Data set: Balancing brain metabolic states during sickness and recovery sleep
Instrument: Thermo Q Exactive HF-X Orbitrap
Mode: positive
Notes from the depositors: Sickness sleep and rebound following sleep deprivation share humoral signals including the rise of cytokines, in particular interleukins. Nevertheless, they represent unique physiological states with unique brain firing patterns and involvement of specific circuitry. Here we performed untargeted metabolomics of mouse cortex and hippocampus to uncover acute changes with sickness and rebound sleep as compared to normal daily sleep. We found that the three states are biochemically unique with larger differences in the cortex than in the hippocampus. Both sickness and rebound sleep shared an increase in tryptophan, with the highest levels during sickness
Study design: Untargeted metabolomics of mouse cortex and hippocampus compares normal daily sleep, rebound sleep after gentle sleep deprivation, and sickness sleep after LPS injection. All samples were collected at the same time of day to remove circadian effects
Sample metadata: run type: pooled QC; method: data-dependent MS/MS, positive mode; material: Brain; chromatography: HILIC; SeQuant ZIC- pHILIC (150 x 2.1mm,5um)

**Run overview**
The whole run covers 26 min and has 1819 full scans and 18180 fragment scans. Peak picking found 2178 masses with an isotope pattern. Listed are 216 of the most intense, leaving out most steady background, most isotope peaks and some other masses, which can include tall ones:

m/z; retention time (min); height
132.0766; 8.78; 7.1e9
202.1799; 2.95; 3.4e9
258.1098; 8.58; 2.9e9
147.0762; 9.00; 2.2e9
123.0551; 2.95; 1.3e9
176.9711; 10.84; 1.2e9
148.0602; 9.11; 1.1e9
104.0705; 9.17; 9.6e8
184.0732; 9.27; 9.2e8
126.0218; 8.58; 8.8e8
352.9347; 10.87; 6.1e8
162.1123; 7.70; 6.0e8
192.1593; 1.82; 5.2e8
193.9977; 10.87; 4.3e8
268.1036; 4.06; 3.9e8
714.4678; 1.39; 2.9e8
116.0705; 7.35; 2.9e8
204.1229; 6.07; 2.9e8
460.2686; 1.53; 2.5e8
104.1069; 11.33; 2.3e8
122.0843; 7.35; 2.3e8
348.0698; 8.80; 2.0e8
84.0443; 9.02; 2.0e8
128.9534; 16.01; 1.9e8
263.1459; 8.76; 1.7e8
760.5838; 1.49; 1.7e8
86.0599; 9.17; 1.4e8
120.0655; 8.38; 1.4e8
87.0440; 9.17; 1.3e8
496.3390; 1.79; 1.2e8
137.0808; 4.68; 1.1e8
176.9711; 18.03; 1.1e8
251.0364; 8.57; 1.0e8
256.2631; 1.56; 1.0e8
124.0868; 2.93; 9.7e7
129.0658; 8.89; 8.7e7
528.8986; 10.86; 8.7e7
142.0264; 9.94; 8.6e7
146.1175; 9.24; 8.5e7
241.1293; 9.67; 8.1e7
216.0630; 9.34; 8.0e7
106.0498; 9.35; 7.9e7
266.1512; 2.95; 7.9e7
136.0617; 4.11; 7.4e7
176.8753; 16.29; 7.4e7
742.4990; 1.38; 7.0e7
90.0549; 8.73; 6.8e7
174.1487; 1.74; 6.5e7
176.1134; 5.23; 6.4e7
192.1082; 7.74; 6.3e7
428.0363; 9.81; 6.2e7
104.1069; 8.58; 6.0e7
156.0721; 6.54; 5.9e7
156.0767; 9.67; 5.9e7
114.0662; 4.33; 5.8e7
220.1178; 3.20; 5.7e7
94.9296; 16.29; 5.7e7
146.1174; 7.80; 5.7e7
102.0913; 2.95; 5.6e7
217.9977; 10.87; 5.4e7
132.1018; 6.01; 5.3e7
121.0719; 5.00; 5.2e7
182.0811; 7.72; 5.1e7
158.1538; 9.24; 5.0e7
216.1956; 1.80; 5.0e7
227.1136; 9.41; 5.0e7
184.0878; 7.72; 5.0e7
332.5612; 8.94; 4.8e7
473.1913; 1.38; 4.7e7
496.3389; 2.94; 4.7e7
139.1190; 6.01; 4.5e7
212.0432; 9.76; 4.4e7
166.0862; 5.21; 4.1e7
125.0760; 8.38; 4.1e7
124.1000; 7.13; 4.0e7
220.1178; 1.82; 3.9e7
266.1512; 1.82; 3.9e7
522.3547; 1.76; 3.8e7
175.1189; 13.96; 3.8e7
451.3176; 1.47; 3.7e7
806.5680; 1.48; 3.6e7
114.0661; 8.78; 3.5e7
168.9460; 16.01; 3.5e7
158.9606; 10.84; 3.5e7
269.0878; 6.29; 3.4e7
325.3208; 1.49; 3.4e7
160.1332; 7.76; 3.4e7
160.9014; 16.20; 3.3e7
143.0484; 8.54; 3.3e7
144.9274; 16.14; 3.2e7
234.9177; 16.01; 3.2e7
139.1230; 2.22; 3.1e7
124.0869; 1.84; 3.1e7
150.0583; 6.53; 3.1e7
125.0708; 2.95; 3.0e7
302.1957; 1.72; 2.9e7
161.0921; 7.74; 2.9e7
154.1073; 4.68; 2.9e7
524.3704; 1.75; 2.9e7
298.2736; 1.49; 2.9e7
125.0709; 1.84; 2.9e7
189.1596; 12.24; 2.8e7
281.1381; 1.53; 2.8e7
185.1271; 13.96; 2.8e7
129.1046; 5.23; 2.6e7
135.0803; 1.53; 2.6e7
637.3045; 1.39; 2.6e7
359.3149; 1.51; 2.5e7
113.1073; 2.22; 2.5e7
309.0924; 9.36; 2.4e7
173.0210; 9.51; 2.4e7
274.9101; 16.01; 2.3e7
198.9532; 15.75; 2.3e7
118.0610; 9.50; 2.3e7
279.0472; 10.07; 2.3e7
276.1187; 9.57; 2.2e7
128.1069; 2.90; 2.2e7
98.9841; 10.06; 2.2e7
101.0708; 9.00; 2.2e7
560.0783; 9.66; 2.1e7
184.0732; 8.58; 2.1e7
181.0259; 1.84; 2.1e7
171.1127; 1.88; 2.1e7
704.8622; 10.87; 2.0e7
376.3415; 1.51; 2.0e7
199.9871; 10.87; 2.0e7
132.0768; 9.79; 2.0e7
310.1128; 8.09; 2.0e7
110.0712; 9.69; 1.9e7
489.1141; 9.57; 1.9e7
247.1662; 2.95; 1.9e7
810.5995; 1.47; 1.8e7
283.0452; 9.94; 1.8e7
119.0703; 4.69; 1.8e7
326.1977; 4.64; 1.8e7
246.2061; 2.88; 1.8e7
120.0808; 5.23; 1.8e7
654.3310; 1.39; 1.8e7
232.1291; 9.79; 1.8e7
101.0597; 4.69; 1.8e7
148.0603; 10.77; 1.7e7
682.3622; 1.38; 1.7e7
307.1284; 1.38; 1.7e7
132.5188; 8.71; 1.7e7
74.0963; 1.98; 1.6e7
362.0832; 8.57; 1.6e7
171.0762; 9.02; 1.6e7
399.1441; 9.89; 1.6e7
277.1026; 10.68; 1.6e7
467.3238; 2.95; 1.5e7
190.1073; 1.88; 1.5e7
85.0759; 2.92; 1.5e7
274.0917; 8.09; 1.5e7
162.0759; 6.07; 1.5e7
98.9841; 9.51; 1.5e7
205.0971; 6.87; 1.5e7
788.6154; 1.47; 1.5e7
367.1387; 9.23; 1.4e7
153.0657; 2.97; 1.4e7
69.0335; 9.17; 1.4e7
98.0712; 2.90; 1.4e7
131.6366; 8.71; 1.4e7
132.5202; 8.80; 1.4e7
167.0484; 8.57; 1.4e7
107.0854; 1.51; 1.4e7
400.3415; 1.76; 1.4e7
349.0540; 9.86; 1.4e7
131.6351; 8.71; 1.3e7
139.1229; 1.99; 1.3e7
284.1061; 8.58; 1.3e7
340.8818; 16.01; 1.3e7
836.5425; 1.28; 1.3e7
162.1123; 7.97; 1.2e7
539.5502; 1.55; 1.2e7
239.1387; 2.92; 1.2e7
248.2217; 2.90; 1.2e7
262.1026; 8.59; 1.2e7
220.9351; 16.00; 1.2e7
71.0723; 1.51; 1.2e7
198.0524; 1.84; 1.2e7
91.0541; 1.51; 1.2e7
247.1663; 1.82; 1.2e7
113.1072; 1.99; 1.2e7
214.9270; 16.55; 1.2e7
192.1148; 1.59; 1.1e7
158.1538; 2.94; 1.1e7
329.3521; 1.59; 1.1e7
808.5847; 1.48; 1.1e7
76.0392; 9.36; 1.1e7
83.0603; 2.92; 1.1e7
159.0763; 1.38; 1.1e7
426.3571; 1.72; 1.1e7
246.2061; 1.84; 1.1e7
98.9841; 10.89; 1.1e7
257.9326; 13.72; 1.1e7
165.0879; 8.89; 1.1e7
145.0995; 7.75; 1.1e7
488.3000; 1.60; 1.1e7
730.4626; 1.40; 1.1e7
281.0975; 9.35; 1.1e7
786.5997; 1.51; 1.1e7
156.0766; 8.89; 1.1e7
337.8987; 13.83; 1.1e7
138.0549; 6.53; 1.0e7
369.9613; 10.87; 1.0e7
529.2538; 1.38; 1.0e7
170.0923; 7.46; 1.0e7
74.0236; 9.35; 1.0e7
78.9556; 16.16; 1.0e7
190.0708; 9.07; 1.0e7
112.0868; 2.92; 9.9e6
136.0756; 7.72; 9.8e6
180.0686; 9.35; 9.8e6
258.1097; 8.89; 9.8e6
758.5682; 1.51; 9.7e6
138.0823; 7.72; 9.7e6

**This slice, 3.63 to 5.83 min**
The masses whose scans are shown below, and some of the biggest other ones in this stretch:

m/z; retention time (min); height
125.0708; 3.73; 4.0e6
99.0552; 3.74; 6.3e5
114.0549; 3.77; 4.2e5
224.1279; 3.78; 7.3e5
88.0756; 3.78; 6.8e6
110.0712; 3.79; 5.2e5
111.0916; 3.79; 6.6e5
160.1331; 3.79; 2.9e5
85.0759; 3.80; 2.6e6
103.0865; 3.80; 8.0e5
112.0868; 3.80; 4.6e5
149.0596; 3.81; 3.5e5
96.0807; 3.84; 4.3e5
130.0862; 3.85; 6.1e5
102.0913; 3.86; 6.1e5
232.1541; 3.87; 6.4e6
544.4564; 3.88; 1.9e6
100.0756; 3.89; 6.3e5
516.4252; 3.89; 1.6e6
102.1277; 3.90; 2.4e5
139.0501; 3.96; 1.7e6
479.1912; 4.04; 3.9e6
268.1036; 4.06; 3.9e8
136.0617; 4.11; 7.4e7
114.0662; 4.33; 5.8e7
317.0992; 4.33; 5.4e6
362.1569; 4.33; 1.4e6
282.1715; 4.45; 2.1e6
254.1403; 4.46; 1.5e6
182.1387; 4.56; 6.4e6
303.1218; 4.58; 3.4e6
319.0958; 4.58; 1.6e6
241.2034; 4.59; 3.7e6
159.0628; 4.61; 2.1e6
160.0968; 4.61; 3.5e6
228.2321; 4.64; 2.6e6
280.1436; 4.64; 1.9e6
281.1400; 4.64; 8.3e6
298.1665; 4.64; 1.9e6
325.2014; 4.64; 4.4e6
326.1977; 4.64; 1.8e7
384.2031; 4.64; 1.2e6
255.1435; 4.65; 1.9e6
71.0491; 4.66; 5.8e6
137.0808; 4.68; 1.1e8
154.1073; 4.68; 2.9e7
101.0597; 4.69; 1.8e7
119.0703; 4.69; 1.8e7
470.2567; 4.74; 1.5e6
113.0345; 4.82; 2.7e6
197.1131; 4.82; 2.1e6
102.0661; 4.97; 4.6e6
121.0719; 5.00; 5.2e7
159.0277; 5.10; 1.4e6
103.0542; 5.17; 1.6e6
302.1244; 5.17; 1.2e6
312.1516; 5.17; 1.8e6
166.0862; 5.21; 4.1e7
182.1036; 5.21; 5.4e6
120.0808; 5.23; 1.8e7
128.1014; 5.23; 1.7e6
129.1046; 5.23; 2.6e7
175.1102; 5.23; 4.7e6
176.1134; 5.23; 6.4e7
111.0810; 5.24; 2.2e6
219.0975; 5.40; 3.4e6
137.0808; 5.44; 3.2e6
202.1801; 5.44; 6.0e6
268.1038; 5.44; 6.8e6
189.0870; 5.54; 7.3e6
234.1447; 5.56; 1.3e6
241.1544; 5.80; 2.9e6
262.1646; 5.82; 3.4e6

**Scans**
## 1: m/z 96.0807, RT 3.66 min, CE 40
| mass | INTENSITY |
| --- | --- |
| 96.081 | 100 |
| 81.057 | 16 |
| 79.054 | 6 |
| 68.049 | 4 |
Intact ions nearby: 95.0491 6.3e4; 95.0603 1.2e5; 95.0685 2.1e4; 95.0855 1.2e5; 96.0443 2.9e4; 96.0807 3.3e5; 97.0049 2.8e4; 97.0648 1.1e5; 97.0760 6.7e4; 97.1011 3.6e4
Ion C6H10N+, likely [M+H]+ of C6H9N; structure open.
Fragment ions: 96.081: precursor; 79.054: C6H7+ (loss of NH3); 68.049: C4H6N+ (loss of C2H4)
Ranked candidates for C6H9N [M+H]+: 0.29 2,5-Dimethyl-1H-pyrrole, Cc1ccc(C)[nH]1; 0.06 2,4-dimethyl-1H-pyrrole, Cc1c[nH]c(C)c1; 0.05 2,3-dimethyl-1H-pyrrole, Cc1cc[nH]c1C; 0.03 3,4-dimethyl-1H-pyrrole, Cc1c[nH]cc1C; 0.57 something else

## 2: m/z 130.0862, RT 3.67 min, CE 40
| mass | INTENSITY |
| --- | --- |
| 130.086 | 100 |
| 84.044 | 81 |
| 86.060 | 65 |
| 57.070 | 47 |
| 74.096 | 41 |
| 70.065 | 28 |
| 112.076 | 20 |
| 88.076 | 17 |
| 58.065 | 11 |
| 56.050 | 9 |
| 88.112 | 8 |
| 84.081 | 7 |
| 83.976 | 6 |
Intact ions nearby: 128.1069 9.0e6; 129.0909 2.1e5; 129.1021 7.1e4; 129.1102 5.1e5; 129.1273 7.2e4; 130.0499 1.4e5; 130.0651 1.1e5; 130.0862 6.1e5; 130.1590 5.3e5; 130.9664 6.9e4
Ion C6H12NO2+, likely [M+H]+ of C6H11NO2; structure open.
Fragment ions: 130.086: precursor; 112.076: C6H10NO+ (loss of H2O); 88.076: C4H10NO+ (loss of C2H2O); 86.060: C4H8NO+ (loss of C2H4O); 84.081: C5H10N+ (loss of CH2O2); 84.044: C4H6NO+ (loss of C2H6O); 74.096: C4H12N+ (loss of C2O2); 70.065: C4H8N+ (loss of C2H4O2); 58.065: C3H8N+ (loss of C3H4O2); 57.070: C4H9+ (loss of C2H3NO2); 56.050: C3H6N+ (loss of C3H6O2)

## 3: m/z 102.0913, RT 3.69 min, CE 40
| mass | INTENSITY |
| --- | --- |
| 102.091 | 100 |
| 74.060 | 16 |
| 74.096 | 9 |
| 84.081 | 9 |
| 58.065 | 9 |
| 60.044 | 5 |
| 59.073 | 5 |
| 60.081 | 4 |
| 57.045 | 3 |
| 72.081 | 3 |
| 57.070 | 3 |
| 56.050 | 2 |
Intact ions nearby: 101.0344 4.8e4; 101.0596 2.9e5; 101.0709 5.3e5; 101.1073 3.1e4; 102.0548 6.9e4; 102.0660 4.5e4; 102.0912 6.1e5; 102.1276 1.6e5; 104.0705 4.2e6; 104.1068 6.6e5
The ion is C5H12NO+. Class: Carboxylic acids and derivatives.
Fragment ions: 102.091: precursor; 84.081: C5H10N+ (loss of H2O); 74.096: C4H12N+ (loss of CO); 74.060: C3H8NO+ (loss of C2H4); 72.081: C4H10N+ (loss of CH2O); 60.081: C3H10N+ (loss of C2H2O); 60.044: C2H6NO+ (loss of C3H6); 58.065: C3H8N+ (loss of C2H4O); 57.070: C4H9+ (loss of CH3NO); 56.050: C3H6N+ (loss of C2H6O)

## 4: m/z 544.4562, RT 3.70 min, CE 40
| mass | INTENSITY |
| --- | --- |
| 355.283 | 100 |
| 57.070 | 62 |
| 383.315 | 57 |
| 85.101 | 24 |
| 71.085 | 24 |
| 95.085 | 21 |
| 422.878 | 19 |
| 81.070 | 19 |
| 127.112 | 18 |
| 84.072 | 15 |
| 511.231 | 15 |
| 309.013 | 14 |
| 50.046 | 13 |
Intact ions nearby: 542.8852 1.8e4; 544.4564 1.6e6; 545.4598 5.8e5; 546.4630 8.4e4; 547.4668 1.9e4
Ion C31H62NO6+, likely [M+NH4]+ of C31H58O6; structure open. Class: Glycerolipids.
Fragment ions: 383.315: C23H43O4+; 355.283: C21H39O4+; 127.112: C8H15O+; 95.085: C7H11+; 85.101: C6H13+; 81.070: C6H9+; 71.085: C5H11+; 57.070: C4H9+

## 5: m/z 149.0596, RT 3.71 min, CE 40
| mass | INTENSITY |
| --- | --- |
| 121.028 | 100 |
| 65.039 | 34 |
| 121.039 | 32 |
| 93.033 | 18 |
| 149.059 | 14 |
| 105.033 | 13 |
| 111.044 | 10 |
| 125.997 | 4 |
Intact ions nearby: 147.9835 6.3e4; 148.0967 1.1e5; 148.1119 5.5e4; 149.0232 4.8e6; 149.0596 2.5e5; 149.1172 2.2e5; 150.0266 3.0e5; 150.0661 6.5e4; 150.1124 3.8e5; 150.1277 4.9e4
The ion is C9H9O2+.
Fragment ions: 149.059: precursor; 121.028: C7H5O2+ (loss of C2H4); 111.044: C6H7O2+ (loss of C3H2); 105.033: C7H5O+ (loss of C2H4O); 93.033: C6H5O+ (loss of C3H4O); 65.039: C5H5+ (loss of C4H4O2)
Ranked candidates for C9H10O3 [M+H-H2O]+: 0.20 Ethyl salicylate, CCOC(=O)c1ccccc1O; 0.03 2-Ethoxybenzoic acid, CCOc1ccccc1C(=O)O; 0.77 something else

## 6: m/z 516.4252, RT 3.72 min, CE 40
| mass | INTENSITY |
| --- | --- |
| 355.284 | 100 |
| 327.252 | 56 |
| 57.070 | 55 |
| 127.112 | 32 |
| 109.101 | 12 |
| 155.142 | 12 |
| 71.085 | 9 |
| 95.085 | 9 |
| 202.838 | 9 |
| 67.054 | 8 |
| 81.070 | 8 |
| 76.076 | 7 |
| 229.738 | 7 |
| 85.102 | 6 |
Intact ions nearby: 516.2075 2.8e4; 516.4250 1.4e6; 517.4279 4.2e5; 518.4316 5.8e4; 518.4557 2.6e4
The ion is C29H58NO6+. Class: Glycerolipids.
Fragment ions: 355.284: C21H39O4+; 327.252: C19H35O4+; 127.112: C8H15O+; 109.101: C8H13+; 95.085: C7H11+; 85.102: C6H13+; 81.070: C6H9+; 71.085: C5H11+; 67.054: C5H7+; 57.070: C4H9+

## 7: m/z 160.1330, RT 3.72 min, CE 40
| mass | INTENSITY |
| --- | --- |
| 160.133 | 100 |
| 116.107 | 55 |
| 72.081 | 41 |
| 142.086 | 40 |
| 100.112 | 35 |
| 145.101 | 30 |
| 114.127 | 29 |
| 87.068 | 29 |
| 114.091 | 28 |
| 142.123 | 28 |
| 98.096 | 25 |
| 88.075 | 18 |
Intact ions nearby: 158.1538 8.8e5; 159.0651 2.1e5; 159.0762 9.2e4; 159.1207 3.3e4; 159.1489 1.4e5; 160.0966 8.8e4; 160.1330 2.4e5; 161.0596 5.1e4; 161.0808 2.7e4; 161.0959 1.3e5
The ion is C8H18NO2+.
Fragment ions: 160.133: precursor; 142.123: C8H16NO+ (loss of H2O); 116.107: C6H14NO+ (loss of C2H4O); 114.127: C7H16N+ (loss of CH2O2); 114.091: C6H12NO+ (loss of C2H6O); 100.112: C6H14N+ (loss of C2H4O2); 98.096: C6H12N+ (loss of C2H6O2); 88.075: C4H10NO+ (loss of C4H8O); 72.081: C4H10N+ (loss of C4H8O2)

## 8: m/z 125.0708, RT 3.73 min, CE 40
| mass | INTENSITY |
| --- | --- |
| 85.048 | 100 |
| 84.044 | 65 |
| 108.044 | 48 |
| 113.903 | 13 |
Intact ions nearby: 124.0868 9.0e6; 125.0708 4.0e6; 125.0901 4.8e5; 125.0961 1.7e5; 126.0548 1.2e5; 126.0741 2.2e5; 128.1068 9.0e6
The ion is C6H9N2O+. Some main peaks are unassigned, so the spectrum may be mixed.

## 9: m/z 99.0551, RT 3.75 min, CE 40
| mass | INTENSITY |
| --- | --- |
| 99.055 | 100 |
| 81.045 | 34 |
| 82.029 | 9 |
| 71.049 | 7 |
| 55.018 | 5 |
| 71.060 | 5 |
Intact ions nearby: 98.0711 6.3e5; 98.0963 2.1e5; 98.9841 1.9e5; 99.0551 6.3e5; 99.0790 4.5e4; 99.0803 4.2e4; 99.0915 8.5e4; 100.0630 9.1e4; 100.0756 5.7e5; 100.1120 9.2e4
The ion is C4H7N2O+.
Fragment ions: 99.055: precursor; 82.029: C4H4NO+ (loss of NH3); 81.045: C4H5N2+ (loss of H2O); 71.060: C3H7N2+ (loss of CO); 55.018: C3H3O+ (loss of CH4N2)

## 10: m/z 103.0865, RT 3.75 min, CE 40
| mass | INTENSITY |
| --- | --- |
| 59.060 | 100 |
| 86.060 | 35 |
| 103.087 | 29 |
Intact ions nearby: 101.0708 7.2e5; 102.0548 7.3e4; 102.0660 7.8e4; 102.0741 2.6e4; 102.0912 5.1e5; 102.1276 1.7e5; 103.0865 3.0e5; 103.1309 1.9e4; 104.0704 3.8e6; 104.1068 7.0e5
Ion C4H11N2O+, likely [M+H]+ of C4H10N2O; structure open.
Fragment ions: 103.087: precursor; 86.060: C4H8NO+ (loss of NH3); 59.060: C2H7N2+ (loss of C2H4O)

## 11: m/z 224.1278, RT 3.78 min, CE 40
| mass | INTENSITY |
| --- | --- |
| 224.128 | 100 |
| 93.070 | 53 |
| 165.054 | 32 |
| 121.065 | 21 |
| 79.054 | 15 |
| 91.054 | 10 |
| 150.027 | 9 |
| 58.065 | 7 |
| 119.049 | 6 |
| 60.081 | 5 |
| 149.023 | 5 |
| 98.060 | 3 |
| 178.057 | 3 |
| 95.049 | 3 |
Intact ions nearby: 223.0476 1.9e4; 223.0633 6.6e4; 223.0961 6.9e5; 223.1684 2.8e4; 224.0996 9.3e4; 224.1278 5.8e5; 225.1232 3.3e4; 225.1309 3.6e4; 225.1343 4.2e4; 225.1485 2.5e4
The ion is C12H18NO3+.
Fragment ions: 224.128: precursor; 165.054: C9H9O3+ (loss of C3H9N); 121.065: C8H9O+; 119.049: C8H7O+; 98.060: C5H8NO+; 95.049: C6H7O+; 93.070: C7H9+; 91.054: C7H7+; 79.054: C6H7+; 60.081: C3H10N+; 58.065: C3H8N+
Ranked candidates for C12H18NO3 [M]+: 0.10 tyrosine betaine, C[N+](C)(C)C(Cc1ccc(O)cc1)C(=O)O; 0.05 C[N+](C)(C)CC(OC(=O)O)c1ccccc1 (in silico); 0.85 something else

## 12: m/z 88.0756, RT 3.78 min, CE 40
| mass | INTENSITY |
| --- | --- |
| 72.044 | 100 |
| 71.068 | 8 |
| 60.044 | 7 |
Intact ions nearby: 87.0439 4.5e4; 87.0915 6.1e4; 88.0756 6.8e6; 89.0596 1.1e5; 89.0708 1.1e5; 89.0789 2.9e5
The ion is C4H10NO+. May be an in-source fragment.
Fragment ions: 72.044: C3H6NO+ (loss of CH4); 60.044: C2H6NO+ (loss of C2H4)

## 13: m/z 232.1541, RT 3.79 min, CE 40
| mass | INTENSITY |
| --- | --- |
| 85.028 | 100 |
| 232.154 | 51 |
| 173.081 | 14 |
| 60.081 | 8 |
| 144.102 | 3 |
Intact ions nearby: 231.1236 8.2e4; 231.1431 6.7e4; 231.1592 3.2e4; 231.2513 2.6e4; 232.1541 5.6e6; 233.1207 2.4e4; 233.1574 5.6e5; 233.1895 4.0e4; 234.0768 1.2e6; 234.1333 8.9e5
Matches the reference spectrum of CAR 4:0: C11H22NO4, ion [M]+. The spectrum gives chain length, not branching or attachment site. (acylcarnitine).
Fragment ions: 232.154: precursor; 173.081: C8H13O4+ (loss of C3H9N); 144.102: C7H14NO2+ (loss of C4H8O2); 85.028: C4H5O2+; 60.081: C3H10N+

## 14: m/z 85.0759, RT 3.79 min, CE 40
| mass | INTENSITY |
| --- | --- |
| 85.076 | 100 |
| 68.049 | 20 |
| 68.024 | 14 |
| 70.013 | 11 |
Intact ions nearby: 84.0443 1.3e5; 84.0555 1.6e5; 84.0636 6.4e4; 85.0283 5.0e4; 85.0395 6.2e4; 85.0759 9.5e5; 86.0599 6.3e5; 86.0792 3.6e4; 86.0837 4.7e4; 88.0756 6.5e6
Ion C4H9N2+, likely [M+H]+ of C4H8N2; structure open.

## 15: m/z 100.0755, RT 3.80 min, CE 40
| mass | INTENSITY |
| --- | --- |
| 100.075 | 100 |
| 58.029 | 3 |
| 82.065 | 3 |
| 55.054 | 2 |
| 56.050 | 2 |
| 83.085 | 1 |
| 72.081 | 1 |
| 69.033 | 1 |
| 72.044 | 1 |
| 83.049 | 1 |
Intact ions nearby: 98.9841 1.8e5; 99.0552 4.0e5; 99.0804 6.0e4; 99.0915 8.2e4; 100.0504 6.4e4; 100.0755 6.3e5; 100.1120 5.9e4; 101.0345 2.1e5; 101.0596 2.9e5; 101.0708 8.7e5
The ion is C5H10NO+.
Fragment ions: 100.075: precursor; 83.049: C5H7O+ (loss of NH3); 82.065: C5H8N+ (loss of H2O); 72.081: C4H10N+ (loss of CO); 72.044: C3H6NO+ (loss of C2H4); 69.033: C4H5O+ (loss of CH5N); 58.029: C2H4NO+ (loss of C3H6); 56.050: C3H6N+ (loss of C2H4O); 55.054: C4H7+ (loss of CH3NO)

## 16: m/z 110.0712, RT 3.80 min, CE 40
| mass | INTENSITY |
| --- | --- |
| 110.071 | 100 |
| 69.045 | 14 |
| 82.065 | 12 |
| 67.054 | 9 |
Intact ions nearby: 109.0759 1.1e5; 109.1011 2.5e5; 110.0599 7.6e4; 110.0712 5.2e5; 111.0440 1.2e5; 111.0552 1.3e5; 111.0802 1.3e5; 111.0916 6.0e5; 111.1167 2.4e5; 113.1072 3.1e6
The ion is C5H8N3+.

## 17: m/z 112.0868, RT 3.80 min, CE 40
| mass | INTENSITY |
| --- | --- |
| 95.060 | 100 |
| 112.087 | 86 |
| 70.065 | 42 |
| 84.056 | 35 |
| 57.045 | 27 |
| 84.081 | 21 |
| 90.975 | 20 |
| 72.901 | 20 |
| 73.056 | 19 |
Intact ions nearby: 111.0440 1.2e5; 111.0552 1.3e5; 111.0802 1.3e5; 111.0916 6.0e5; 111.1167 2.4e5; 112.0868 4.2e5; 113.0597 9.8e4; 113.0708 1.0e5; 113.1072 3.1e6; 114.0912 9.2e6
Ion C5H10N3+, likely [M+H]+ of C5H9N3; structure open.
Fragment ions: 112.087: precursor; 95.060: C5H7N2+ (loss of NH3); 84.056: C3H6N3+ (loss of C2H4); 70.065: C4H8N+ (loss of CH2N2); 57.045: C2H5N2+ (loss of C3H5N)
Ranked candidates for C5H9N3 [M+H]+: 0.16 Histamine, NCCc1c[nH]cn1; 0.04 2,5-dihydropyrrole-1-carboximidamide, N=C(N)N1CC=CC1; 0.80 something else

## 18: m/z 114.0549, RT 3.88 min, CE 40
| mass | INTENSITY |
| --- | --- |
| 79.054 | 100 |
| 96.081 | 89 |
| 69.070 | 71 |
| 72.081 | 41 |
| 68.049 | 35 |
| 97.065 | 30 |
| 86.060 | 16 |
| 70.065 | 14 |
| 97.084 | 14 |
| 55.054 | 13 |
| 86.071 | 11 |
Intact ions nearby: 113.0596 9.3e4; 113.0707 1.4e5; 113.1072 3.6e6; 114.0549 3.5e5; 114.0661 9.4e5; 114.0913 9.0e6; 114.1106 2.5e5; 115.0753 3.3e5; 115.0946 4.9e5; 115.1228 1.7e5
Ion C5H8NO2+, likely [M+H]+ of C5H7NO2; structure open. The spectrum may be mixed.

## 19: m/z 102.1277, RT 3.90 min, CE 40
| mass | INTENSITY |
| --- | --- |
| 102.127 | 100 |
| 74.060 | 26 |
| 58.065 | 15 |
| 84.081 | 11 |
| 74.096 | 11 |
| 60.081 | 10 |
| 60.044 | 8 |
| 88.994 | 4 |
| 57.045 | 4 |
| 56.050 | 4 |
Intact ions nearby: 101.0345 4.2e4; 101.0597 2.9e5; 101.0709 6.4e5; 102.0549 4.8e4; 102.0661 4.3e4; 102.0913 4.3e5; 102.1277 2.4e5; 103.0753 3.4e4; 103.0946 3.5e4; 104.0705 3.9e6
The ion is C6H16N+. A better scan would help confirm this. The spectrum may be mixed.

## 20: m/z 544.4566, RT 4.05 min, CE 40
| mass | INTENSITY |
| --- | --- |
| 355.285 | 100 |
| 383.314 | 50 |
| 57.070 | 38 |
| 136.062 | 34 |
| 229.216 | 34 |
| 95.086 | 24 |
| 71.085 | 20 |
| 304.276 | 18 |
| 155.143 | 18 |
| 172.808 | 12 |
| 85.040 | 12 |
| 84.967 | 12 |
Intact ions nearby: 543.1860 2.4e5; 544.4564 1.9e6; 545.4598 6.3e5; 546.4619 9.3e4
Ion C31H62NO6+, likely [M+NH4]+ of C31H58O6; structure open. Class: Glycerolipids.
Fragment ions: 383.314: C23H43O4+; 355.285: C21H39O4+; 229.216: C14H29O2+; 155.143: C10H19O+; 95.086: C7H11+; 71.085: C5H11+; 57.070: C4H9+

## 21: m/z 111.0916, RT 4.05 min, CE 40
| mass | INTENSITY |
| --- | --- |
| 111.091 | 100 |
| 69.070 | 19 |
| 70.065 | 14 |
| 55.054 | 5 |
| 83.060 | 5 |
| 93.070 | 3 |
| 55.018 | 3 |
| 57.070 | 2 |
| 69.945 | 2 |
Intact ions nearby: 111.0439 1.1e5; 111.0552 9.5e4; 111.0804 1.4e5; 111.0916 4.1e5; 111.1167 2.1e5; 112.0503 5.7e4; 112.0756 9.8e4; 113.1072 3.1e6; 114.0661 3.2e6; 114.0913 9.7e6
The ion is C6H11N2+.
Fragment ions: 111.091: precursor; 83.060: C4H7N2+ (loss of C2H4); 70.065: C4H8N+ (loss of C2H3N); 69.070: C5H9+ (loss of CH2N2); 57.070: C4H9+ (loss of C2H2N2); 55.054: C4H7+ (loss of C2H4N2)

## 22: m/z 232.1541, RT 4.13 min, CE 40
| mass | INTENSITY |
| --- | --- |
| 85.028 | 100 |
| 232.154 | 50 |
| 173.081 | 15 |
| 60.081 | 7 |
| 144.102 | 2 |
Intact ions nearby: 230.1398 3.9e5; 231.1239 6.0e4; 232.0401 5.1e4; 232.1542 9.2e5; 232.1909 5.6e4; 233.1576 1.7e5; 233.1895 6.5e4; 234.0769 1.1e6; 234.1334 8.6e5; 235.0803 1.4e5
C11H22NO4, seen as [M]+: CAR 4:0. Compound class: acylcarnitine.
Fragment ions: 232.154: precursor; 173.081: C8H13O4+ (loss of C3H9N); 144.102: C7H14NO2+ (loss of C4H8O2); 85.028: C4H5O2+; 60.081: C3H10N+

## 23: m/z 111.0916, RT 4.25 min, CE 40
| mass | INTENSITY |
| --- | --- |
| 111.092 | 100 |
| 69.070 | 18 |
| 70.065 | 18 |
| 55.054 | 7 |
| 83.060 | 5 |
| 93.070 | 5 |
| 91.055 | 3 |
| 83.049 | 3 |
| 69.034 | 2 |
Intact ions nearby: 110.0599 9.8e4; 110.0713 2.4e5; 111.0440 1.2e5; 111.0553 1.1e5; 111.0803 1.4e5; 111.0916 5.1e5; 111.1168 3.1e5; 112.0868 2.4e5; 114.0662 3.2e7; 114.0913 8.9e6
The ion is C6H11N2+.
Fragment ions: 111.092: precursor; 83.060: C4H7N2+ (loss of C2H4); 70.065: C4H8N+ (loss of C2H3N); 69.070: C5H9+ (loss of CH2N2); 55.054: C4H7+ (loss of C2H4N2)

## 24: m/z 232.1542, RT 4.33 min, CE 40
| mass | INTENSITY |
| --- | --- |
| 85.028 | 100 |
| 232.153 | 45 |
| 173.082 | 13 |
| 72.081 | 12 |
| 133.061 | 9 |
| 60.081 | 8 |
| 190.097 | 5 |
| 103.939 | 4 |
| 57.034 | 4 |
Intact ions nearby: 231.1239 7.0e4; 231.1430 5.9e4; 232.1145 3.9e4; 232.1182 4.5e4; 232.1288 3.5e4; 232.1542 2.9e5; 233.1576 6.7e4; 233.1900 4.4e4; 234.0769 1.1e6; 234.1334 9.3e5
Fragments are those of a acylcarnitine. Mass fits CAR 4:0, C11H21NO4, as [M+H]+. The spectrum gives chain length, not branching or attachment site.
Fragment ions: 232.153: precursor; 85.028: C4H5O2+; 72.081: C4H10N+; 60.081: C3H10N+; 57.034: C3H5O+

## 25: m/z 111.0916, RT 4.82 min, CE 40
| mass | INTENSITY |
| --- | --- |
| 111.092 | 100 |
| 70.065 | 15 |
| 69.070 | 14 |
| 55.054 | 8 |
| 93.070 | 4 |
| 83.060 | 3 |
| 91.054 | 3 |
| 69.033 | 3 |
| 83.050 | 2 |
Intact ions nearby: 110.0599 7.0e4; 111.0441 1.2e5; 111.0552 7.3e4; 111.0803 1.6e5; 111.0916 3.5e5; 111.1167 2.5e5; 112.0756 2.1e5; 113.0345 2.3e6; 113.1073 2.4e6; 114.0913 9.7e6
The ion is C6H11N2+.
Fragment ions: 111.092: precursor; 83.060: C4H7N2+ (loss of C2H4); 70.065: C4H8N+ (loss of C2H3N); 69.070: C5H9+ (loss of CH2N2); 55.054: C4H7+ (loss of C2H4N2)

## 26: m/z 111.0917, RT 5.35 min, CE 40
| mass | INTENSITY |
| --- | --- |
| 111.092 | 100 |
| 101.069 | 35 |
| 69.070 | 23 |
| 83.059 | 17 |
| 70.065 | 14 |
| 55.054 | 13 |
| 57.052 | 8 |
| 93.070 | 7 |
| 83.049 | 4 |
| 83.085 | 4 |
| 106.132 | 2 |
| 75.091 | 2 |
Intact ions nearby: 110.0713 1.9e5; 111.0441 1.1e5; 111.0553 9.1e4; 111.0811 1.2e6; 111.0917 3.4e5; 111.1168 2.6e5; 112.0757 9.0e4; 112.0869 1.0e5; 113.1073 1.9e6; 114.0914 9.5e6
The ion is C6H11N2+. May be an in-source fragment. The spectrum may be mixed.

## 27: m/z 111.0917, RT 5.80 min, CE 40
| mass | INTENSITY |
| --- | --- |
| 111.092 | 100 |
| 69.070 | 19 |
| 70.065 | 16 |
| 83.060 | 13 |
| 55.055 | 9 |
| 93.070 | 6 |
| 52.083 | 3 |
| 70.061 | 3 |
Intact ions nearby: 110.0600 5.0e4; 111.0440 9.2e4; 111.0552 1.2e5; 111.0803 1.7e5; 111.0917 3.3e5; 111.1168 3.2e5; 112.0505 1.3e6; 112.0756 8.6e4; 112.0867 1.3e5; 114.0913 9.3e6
The ion is C6H11N2+.
Fragment ions: 111.092: precursor; 83.060: C4H7N2+ (loss of C2H4); 70.065: C4H8N+ (loss of C2H3N); 69.070: C5H9+ (loss of CH2N2); 55.055: C4H7+ (loss of C2H4N2)

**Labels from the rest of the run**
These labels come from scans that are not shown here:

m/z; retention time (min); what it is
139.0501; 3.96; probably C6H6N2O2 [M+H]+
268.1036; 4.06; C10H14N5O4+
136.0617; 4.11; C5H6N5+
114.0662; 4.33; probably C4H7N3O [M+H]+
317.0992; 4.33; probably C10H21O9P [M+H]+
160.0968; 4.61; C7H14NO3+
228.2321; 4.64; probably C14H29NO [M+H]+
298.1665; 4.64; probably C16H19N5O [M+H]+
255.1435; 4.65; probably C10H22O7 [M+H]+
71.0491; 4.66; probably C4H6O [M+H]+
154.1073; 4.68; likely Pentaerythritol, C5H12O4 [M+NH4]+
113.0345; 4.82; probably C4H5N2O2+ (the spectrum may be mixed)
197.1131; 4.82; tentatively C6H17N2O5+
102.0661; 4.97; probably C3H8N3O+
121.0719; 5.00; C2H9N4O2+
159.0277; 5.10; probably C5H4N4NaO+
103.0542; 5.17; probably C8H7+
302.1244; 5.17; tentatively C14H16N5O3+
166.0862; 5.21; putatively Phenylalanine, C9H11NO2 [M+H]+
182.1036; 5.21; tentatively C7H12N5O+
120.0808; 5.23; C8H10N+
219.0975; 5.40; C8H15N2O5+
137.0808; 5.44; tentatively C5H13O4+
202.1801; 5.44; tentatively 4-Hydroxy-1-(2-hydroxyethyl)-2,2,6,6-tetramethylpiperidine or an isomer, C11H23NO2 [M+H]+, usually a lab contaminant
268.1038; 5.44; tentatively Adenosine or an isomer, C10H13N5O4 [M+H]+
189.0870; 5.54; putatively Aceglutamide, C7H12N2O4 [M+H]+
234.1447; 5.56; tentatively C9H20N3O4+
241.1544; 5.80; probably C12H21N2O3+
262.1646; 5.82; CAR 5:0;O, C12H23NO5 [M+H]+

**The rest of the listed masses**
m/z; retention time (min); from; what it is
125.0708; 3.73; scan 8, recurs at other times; probably C6H9N2O+ (the spectrum may be mixed) (perhaps background, or a peak's tail)
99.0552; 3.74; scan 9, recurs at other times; C4H7N2O+ (perhaps background, or a peak's tail)
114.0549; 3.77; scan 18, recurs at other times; probably C5H7NO2 [M+H]+ (the spectrum may be mixed) (perhaps background, or a peak's tail)
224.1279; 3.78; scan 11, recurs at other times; C12H18NO3+ (perhaps background, or a peak's tail)
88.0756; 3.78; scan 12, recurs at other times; C4H10NO+ (perhaps background, or a peak's tail)
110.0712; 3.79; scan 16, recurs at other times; probably C5H8N3+ (perhaps background, or a peak's tail)
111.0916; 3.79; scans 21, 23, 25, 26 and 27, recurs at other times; C6H11N2+ (perhaps background, or a peak's tail)
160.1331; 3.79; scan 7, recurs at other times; C8H18NO2+ (perhaps background, or a peak's tail)
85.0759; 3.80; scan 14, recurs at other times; probably C4H8N2 [M+H]+ (perhaps background, or a peak's tail)
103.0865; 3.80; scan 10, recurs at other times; probably C4H10N2O [M+H]+ (perhaps background, or a peak's tail)
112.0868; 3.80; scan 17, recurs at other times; probably C5H9N3 [M+H]+ (perhaps background, or a peak's tail)
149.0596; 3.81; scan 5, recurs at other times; C9H9O2+ (perhaps background, or a peak's tail)
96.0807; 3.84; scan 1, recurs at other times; probably C6H9N [M+H]+ (perhaps background, or a peak's tail)
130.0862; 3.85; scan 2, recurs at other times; probably C6H11NO2 [M+H]+ (perhaps background, or a peak's tail)
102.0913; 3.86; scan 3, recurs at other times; C5H12NO+ (perhaps background, or a peak's tail)
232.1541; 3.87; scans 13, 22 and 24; putatively CAR 4:0, C11H22NO4 [M]+
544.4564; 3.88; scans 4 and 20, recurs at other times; probably C31H58O6 [M+NH4]+ (perhaps background, or a peak's tail)
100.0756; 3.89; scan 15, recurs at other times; C5H10NO+ (perhaps background, or a peak's tail)
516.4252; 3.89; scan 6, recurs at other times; C29H58NO6+ (perhaps background, or a peak's tail)
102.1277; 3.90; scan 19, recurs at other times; probably C6H16N+ (the spectrum may be mixed) (perhaps background, or a peak's tail)
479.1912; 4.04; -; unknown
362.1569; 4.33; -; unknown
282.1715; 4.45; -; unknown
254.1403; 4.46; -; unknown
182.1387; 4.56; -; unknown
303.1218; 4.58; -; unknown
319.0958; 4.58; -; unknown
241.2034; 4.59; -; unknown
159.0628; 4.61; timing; probably [M+Na]+ of the molecule that gives 154.1073 (likely Pentaerythritol)
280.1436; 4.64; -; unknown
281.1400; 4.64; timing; probably [M+H-NH3]+ of the molecule that gives 298.1665 (C16H19N5O)
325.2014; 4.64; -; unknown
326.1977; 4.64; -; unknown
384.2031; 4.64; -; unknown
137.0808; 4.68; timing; probably [M+H]+ of the molecule that gives 154.1073 (likely Pentaerythritol)
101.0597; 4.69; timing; probably [M+H-2H2O]+ of the molecule that gives 154.1073 (likely Pentaerythritol)
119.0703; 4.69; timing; probably [M+H-H2O]+ of the molecule that gives 154.1073 (likely Pentaerythritol)
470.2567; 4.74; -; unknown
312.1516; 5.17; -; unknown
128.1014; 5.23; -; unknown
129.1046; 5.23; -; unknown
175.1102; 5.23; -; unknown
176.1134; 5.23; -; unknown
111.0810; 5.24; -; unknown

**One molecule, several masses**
- At 4.64 min, 2 masses probably come from one molecule, C16H19N5O: 298.1665 [M+H]+ and 281.1400 [M+H-NH3]+.
- At 4.68 min, 5 masses probably come from one molecule, likely Pentaerythritol (C5H12O4): 154.1073 [M+NH4]+, 137.0808 [M+H]+, 159.0628 [M+Na]+, 119.0703 [M+H-H2O]+ and 101.0597 [M+H-2H2O]+.